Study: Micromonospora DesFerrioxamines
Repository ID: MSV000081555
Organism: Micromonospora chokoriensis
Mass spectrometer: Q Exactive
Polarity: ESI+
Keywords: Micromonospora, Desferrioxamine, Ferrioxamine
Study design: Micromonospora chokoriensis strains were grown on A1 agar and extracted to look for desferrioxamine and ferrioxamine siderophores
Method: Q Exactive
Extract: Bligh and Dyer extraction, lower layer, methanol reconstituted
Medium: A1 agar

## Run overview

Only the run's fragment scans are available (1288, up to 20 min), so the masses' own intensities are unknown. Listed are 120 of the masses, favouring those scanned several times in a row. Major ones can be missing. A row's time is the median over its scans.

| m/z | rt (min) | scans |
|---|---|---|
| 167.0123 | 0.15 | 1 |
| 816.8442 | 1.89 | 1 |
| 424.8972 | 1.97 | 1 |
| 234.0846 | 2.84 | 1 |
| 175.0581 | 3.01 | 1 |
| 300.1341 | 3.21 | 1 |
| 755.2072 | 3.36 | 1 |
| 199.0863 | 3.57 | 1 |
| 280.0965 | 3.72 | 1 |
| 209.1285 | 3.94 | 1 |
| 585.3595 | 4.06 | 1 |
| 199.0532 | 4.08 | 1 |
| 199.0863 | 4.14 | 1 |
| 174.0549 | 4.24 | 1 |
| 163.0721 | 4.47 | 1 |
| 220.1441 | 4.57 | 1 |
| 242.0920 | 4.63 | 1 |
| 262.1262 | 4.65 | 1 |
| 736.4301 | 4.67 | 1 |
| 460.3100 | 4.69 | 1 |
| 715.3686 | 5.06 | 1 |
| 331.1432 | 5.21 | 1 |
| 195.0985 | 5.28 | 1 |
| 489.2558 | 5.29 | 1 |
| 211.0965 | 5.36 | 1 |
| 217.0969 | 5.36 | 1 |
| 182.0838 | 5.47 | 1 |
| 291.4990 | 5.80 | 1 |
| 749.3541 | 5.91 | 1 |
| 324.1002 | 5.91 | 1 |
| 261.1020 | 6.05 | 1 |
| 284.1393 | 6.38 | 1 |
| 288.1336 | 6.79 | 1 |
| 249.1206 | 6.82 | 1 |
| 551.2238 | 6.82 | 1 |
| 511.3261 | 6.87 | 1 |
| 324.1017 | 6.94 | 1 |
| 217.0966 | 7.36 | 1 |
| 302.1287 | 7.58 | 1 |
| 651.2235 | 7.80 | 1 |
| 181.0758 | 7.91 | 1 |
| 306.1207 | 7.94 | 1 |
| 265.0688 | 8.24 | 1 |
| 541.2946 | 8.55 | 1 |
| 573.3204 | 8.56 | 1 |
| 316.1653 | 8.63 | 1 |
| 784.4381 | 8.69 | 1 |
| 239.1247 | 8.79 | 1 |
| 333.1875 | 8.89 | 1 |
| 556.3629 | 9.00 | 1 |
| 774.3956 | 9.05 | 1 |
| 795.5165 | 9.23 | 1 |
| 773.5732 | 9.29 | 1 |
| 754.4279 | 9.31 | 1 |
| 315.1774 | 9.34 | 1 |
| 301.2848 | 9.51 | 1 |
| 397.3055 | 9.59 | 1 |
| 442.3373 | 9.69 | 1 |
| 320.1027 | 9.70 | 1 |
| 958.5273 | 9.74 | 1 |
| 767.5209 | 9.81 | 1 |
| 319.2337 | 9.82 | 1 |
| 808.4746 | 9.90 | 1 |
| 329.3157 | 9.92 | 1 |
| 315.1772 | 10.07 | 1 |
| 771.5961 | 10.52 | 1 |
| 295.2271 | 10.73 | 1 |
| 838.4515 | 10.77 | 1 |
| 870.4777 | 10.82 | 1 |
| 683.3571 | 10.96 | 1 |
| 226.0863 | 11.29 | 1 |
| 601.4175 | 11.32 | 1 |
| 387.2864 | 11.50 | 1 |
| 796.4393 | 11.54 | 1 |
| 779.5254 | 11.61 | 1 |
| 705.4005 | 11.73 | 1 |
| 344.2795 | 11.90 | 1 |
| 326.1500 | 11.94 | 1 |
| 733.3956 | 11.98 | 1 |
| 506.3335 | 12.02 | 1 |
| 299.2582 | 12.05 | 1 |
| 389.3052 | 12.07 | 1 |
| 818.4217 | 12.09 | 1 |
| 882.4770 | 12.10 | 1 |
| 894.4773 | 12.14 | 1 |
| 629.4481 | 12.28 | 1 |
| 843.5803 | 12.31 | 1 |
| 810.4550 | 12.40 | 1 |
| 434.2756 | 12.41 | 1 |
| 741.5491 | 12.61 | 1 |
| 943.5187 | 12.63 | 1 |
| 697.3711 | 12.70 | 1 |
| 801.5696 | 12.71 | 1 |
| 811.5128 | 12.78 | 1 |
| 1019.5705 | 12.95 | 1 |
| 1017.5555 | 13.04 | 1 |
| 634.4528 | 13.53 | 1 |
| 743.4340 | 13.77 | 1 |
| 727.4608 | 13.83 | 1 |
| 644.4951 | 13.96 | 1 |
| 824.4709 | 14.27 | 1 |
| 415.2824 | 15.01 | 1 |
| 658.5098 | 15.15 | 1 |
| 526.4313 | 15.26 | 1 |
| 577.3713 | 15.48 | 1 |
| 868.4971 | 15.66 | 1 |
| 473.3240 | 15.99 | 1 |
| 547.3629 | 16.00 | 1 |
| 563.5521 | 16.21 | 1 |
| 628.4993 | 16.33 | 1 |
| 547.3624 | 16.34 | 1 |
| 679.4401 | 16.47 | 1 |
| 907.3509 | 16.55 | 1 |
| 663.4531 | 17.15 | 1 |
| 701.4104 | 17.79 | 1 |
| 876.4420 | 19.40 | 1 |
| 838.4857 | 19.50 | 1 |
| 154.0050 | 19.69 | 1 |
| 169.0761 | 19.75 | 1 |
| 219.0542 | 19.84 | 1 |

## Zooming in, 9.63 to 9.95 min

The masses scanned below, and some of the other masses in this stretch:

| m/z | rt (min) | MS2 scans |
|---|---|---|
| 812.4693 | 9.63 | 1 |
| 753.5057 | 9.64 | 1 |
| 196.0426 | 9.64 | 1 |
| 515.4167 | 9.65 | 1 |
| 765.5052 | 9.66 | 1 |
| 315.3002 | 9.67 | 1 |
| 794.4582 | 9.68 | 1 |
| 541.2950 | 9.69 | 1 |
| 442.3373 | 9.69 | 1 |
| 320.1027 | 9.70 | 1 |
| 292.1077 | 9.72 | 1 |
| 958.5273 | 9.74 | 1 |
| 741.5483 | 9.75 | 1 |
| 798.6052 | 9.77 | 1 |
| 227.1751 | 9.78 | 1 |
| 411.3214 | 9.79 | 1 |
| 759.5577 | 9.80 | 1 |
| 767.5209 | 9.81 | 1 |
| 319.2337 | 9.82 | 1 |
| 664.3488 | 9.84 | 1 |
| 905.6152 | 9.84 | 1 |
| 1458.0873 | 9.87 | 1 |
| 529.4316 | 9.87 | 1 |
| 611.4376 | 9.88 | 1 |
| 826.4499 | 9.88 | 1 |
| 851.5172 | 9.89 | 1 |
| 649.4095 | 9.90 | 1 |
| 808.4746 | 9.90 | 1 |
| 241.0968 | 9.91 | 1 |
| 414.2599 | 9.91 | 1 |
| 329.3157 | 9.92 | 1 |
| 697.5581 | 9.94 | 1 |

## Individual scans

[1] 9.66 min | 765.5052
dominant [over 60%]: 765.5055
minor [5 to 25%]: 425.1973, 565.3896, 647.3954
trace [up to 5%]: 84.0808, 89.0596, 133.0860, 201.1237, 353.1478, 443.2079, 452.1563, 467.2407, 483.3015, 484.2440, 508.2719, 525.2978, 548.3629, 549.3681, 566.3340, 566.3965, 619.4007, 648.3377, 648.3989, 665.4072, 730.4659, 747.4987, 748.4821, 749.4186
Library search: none. No formula scored well. Small ions: 133.0860 C6H13O3+, 89.0596 C4H9O2+, 84.0808 C5H10N+.

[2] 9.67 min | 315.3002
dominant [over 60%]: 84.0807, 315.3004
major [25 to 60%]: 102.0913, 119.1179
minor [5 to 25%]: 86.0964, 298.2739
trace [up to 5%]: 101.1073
Level 3: related to the [M+H]+ ion of Lys-C13:0, CCCCCCCCCCCCC(=O)NC(CCCCN)C(=O)O, with -CO (-27.9949 Da). 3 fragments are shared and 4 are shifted. Formula C18H38N2O2, [M+H]+. The link is tentative.
Assigned peaks:
84.0807: C5H10N+
101.1073: C5H13N2+
102.0913: C5H12NO+
119.1179: C5H15N2O+
315.3004: C18H39N2O2+ (precursor)

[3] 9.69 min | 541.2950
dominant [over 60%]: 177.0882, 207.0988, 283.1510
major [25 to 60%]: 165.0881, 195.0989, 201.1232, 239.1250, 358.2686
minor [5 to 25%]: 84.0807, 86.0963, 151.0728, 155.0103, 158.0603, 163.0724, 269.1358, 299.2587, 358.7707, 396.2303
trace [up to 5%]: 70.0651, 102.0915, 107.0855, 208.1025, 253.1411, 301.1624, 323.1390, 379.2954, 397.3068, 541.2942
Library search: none. No formula scored well. Small ions: 86.0963 C5H12N+, 84.0807 C5H10N+. Possible markers: 84.0807 (lysine or pipecolate immonium).

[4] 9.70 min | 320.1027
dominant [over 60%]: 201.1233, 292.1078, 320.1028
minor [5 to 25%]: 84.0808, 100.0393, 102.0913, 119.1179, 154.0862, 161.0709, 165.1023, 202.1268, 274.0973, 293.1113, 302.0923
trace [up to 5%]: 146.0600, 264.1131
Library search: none. Ranked ion formulas (unconfirmed): C10H18N5O5S+, score 0.20. Precursor loses CO to 292.1078, CH2O2 to 274.0973. Small ions: 165.1023 C9H13N2O+, 154.0862 C8H12NO2+, 119.1179 C5H15N2O+, 102.0913 C5H12NO+, 100.0393 C4H6NO2+, 84.0808 C5H10N+.

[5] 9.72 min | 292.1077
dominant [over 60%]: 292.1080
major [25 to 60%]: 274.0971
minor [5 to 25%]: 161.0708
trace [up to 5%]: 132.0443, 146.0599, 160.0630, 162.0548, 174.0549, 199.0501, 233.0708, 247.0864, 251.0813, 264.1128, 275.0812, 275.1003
Composition C17H14N3O2+; not identified further. Likely class: Diazanaphthalenes.
Assigned peaks:
132.0443: C8H6NO+
146.0599: C9H8NO+
161.0708: C9H9N2O+
162.0548: C9H8NO2+
174.0549: C10H8NO2+
233.0708: C15H9N2O+
247.0864: C16H11N2O+
251.0813: C15H11N2O2+
264.1128: C16H14N3O+
274.0971: C17H12N3O+
292.1080: C17H14N3O2+ (precursor)

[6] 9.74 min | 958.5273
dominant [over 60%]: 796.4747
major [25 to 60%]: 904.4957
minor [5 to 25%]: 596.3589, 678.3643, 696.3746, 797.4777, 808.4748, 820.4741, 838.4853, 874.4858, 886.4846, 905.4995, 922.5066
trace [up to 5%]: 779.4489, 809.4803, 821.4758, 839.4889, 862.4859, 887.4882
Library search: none. No formula scored well. Precursor loses 3 H2O to 904.4957, C6H10O5 to 796.4747.

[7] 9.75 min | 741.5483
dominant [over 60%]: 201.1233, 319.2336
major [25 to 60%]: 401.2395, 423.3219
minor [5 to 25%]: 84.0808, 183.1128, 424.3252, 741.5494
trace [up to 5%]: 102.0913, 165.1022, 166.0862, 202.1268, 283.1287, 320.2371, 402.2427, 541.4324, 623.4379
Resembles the [M+H]+ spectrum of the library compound (CCCCCCCCCCCCCC(=O)N(O)CCCCCNC(=O)CCC(=O)N(O)CCCCCNC(=O)CCC(=O)N(O)CCCCCN, m/z 729.5484); the precursor differs by +C. (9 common, 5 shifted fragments) So [M+H]+ of C38H72N6O8. The formula is firmer than the structure.
Assigned peaks:
165.1022: C9H13N2O+
183.1128: C9H15N2O2+
201.1233: C9H17N2O3+
401.2395: C18H33N4O6+
423.3219: C24H43N2O4+
623.4379: C33H59N4O7+
741.5494: C38H73N6O8+ (precursor)

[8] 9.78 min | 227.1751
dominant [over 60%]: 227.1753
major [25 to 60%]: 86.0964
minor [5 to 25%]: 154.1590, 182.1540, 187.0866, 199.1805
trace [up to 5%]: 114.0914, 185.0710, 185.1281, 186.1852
Composition C12H23N2O2+; not identified further. Likely class: Carboxylic acids and derivatives.
Assigned peaks:
86.0964: C5H12N+
114.0914: C6H12NO+
154.1590: C10H20N+
182.1540: C11H20NO+
199.1805: C11H23N2O+
227.1753: C12H23N2O2+ (precursor)

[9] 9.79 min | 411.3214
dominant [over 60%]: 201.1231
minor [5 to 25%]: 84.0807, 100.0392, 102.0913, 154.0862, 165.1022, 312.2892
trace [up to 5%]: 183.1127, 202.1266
Composition C23H43N2O4+; not identified further.
Assigned peaks:
84.0807: C5H10N+
100.0392: C4H6NO2+
102.0913: C5H12NO+
154.0862: C8H12NO2+
165.1022: C9H13N2O+
201.1231: C9H17N2O3+
312.2892: C19H38NO2+

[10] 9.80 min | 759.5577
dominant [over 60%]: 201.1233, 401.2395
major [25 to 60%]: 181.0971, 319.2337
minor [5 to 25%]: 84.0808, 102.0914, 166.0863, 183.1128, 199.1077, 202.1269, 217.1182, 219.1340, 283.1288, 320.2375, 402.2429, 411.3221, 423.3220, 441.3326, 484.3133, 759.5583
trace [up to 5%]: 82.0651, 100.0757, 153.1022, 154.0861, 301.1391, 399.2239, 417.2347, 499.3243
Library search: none. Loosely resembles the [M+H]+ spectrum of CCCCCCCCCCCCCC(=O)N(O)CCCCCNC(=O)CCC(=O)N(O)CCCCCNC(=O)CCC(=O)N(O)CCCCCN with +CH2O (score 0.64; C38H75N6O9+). No formula scored well. Small ions: 102.0914 C5H12NO+, 84.0808 C5H10N+. Possible markers: 84.0808 (lysine or pipecolate immonium).

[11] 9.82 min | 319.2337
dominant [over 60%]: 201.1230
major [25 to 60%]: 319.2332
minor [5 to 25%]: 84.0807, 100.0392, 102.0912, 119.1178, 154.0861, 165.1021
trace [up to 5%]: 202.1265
C14H31N4O4+; most likely C14H30N4O4 as [M+H]+. No structure assigned.
Assigned peaks:
84.0807: C5H10N+
100.0392: C4H6NO2+
102.0912: C5H12NO+
119.1178: C5H15N2O+
154.0861: C8H12NO2+
165.1021: C9H13N2O+
201.1230: C9H17N2O3+
319.2332: C14H31N4O4+ (precursor)
Candidates for C14H30N4O4 [M+H]+, with the chance of each:
NCCCCCN(O)C(=O)CCC(=O)NCCCCCNO (in silico) (0.17)
NCCCCCN(O)C(=O)CCC(=O)N(O)CCCCCN (in silico) (0.04)
none of these (0.79)

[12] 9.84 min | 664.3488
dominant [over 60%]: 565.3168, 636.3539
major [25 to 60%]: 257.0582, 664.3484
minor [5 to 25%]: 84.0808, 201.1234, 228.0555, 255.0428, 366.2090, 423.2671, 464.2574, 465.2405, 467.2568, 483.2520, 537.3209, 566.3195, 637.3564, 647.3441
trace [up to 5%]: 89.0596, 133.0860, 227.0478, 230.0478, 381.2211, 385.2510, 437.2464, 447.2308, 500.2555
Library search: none. No formula scored well. Precursor loses CO to 636.3539. Small ions: 84.0808 C5H10N+. Possible markers: 84.0808 (lysine or pipecolate immonium).

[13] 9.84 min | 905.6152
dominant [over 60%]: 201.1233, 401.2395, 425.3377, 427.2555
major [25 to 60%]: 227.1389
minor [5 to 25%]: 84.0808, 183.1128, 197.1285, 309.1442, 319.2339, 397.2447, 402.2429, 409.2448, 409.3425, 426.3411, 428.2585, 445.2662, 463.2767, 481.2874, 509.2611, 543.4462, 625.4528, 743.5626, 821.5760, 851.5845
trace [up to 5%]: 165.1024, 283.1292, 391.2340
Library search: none. No formula scored well. Precursor loses 3 H2O to 851.5845. Small ions: 84.0808 C5H10N+.

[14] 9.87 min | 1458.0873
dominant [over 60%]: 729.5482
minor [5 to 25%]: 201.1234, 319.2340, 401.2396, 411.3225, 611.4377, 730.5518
Ion formula probably C74H145N12O16+. Another ion of the same compound would help confirm this. Some main peaks are unassigned, so the spectrum may be mixed.

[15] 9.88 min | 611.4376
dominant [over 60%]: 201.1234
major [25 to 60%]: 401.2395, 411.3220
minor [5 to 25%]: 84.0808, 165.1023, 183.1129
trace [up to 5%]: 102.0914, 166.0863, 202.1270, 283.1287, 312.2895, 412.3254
Ion formula probably C32H59N4O7+.
Assigned peaks:
84.0808: C5H10N+
165.1023: C9H13N2O+
183.1129: C9H15N2O2+
201.1234: C9H17N2O3+
401.2395: C18H33N4O6+
411.3220: C23H43N2O4+

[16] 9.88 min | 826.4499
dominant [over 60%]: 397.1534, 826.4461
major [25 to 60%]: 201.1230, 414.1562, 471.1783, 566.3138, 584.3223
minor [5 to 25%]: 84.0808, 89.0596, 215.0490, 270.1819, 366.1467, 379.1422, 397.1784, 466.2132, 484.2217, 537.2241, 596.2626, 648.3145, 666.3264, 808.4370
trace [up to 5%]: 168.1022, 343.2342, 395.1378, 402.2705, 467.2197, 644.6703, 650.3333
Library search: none. No formula scored well. Precursor loses H2O to 808.4370. Small ions: 89.0596 C4H9O2+, 84.0808 C5H10N+.

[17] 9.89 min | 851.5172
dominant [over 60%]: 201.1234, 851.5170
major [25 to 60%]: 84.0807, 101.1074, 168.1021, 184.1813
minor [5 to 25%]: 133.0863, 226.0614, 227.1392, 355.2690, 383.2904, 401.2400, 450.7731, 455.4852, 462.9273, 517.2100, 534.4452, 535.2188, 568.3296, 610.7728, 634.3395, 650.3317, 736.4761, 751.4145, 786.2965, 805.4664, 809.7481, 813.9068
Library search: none. No formula scored well. Small ions: 133.0863 C6H13O3+, 101.1074 C5H13N2+, 84.0807 C5H10N+. Possible markers: 84.0807 (lysine or pipecolate immonium).

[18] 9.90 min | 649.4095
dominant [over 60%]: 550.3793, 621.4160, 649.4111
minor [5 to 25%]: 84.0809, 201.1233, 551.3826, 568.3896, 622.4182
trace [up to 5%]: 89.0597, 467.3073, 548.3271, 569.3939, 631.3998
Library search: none. No formula scored well. Precursor loses CO to 621.4160. Small ions: 84.0809 C5H10N+.

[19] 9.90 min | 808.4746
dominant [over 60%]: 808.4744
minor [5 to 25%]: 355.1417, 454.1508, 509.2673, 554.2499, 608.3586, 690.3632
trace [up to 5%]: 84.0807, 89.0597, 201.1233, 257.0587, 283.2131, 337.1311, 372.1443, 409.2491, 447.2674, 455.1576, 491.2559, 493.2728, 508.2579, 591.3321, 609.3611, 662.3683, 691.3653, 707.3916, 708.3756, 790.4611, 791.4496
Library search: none. No formula scored well. Precursor loses NH3 to 791.4496. Small ions: 89.0597 C4H9O2+, 84.0807 C5H10N+.

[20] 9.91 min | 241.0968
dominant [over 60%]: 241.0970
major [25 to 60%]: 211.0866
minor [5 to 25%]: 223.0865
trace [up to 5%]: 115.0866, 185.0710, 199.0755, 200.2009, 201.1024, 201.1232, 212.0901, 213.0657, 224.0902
C14H13N2O2+; most likely C14H12N2O2 as [M+H]+. No structure assigned.
Assigned peaks:
185.0710: C11H9N2O+
199.0755: C13H11O2+
211.0866: C13H11N2O+
213.0657: C12H9N2O2+
223.0865: C14H11N2O+
241.0970: C14H13N2O2+ (precursor)
Candidates for C14H12N2O2 [M+H]+, with the chance of each:
3-hydroxy-1-(9H-pyrido[3,4-b]indol-1-yl)propan-1-one, O=C(CCO)c1nccc2c1[nH]c1ccccc12 (in silico) (0.21)
none of these (0.79)

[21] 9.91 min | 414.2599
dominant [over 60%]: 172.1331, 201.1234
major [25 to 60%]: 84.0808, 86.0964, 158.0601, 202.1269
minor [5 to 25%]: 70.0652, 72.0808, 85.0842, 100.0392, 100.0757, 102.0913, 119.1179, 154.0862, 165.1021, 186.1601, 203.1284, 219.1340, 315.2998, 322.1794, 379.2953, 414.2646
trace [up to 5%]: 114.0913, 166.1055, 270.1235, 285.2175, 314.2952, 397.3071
Ion formula probably C20H36N3O6+.
Assigned peaks:
70.0652: C4H8N+
72.0808: C4H10N+
84.0808: C5H10N+
86.0964: C5H12N+
100.0392: C4H6NO2+
100.0757: C5H10NO+
102.0913: C5H12NO+
114.0913: C6H12NO+
119.1179: C5H15N2O+
154.0862: C8H12NO2+
158.0601: C10H8NO+
165.1021: C9H13N2O+
172.1331: C9H18NO2+
186.1601: C9H20N3O+
201.1234: C9H17N2O3+
219.1340: C9H19N2O4+
285.2175: C15H29N2O3+
414.2646: C20H36N3O6+ (precursor)
Candidates for C20H35N3O6 [M+H]+, with the chance of each:
CCC(C)C(NC(=O)OC(C)(C)C)C(=O)N1CCC(C(=O)N(C)CC(=O)O)CC1 (0.21)
CC(C)CC(NC(=O)OC(C)(C)C)C(=O)N1CCC(C(=O)N(C)CC(=O)O)CC1 (0.09)
CCC(C)C(NC(=O)OC(C)(C)C)C(=O)N1CCC(C(=O)NC(C)C(=O)O)CC1 (0.07)
none of these (0.63)

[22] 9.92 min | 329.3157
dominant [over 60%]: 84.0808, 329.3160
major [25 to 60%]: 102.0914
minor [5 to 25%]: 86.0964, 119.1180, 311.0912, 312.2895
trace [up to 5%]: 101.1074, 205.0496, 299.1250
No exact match. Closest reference: Lys-C14:0, CCCCCCCCCCCCCC(=O)NC(CCCCN)C(=O)O ([M+H]+ 357.3112), shifted by -27.9949 (-CO). 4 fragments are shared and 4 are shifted. Ion C19H41N2O2+, neutral C19H40N2O2. The scaffold is a hypothesis.
Assigned peaks:
84.0808: C5H10N+
101.1074: C5H13N2+
102.0914: C5H12NO+
119.1180: C5H15N2O+
329.3160: C19H41N2O2+ (precursor)

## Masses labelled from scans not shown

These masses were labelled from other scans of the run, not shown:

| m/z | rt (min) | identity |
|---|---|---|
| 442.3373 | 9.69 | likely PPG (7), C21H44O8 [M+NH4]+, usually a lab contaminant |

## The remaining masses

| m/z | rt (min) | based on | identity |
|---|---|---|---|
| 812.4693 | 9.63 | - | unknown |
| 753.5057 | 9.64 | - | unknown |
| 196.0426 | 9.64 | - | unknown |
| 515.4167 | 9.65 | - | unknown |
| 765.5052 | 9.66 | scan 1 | unknown |
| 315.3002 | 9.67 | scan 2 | probably C18H38N2O2 [M+H]+ |
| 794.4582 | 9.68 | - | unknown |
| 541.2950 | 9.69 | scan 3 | unknown |
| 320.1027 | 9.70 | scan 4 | unknown |
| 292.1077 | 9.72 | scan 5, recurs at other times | C17H14N3O2+ (perhaps background, or a peak's tail) |
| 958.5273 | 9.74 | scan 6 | unknown |
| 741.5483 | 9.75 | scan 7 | probably C38H72N6O8 [M+H]+ |
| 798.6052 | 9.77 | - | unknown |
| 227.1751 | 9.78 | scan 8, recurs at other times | C12H23N2O2+ (perhaps background, or a peak's tail) |
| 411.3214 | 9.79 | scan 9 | C23H43N2O4+ |
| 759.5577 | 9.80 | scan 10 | unknown |
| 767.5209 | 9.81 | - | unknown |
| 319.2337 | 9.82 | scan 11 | probably C14H30N4O4 [M+H]+ |
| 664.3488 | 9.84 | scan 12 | unknown |
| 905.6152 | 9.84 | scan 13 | unknown |
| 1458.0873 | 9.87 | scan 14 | tentatively C74H145N12O16+ (the spectrum may be mixed) |
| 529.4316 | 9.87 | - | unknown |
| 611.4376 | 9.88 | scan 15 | tentatively C32H59N4O7+ |
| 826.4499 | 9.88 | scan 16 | unknown |
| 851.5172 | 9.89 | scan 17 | unknown |
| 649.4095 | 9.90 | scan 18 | unknown |
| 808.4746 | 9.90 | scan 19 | unknown |
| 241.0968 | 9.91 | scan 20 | probably C14H12N2O2 [M+H]+ |
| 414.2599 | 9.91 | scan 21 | tentatively C20H36N3O6+ |
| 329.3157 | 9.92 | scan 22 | probably C19H40N2O2 [M+H]+ |
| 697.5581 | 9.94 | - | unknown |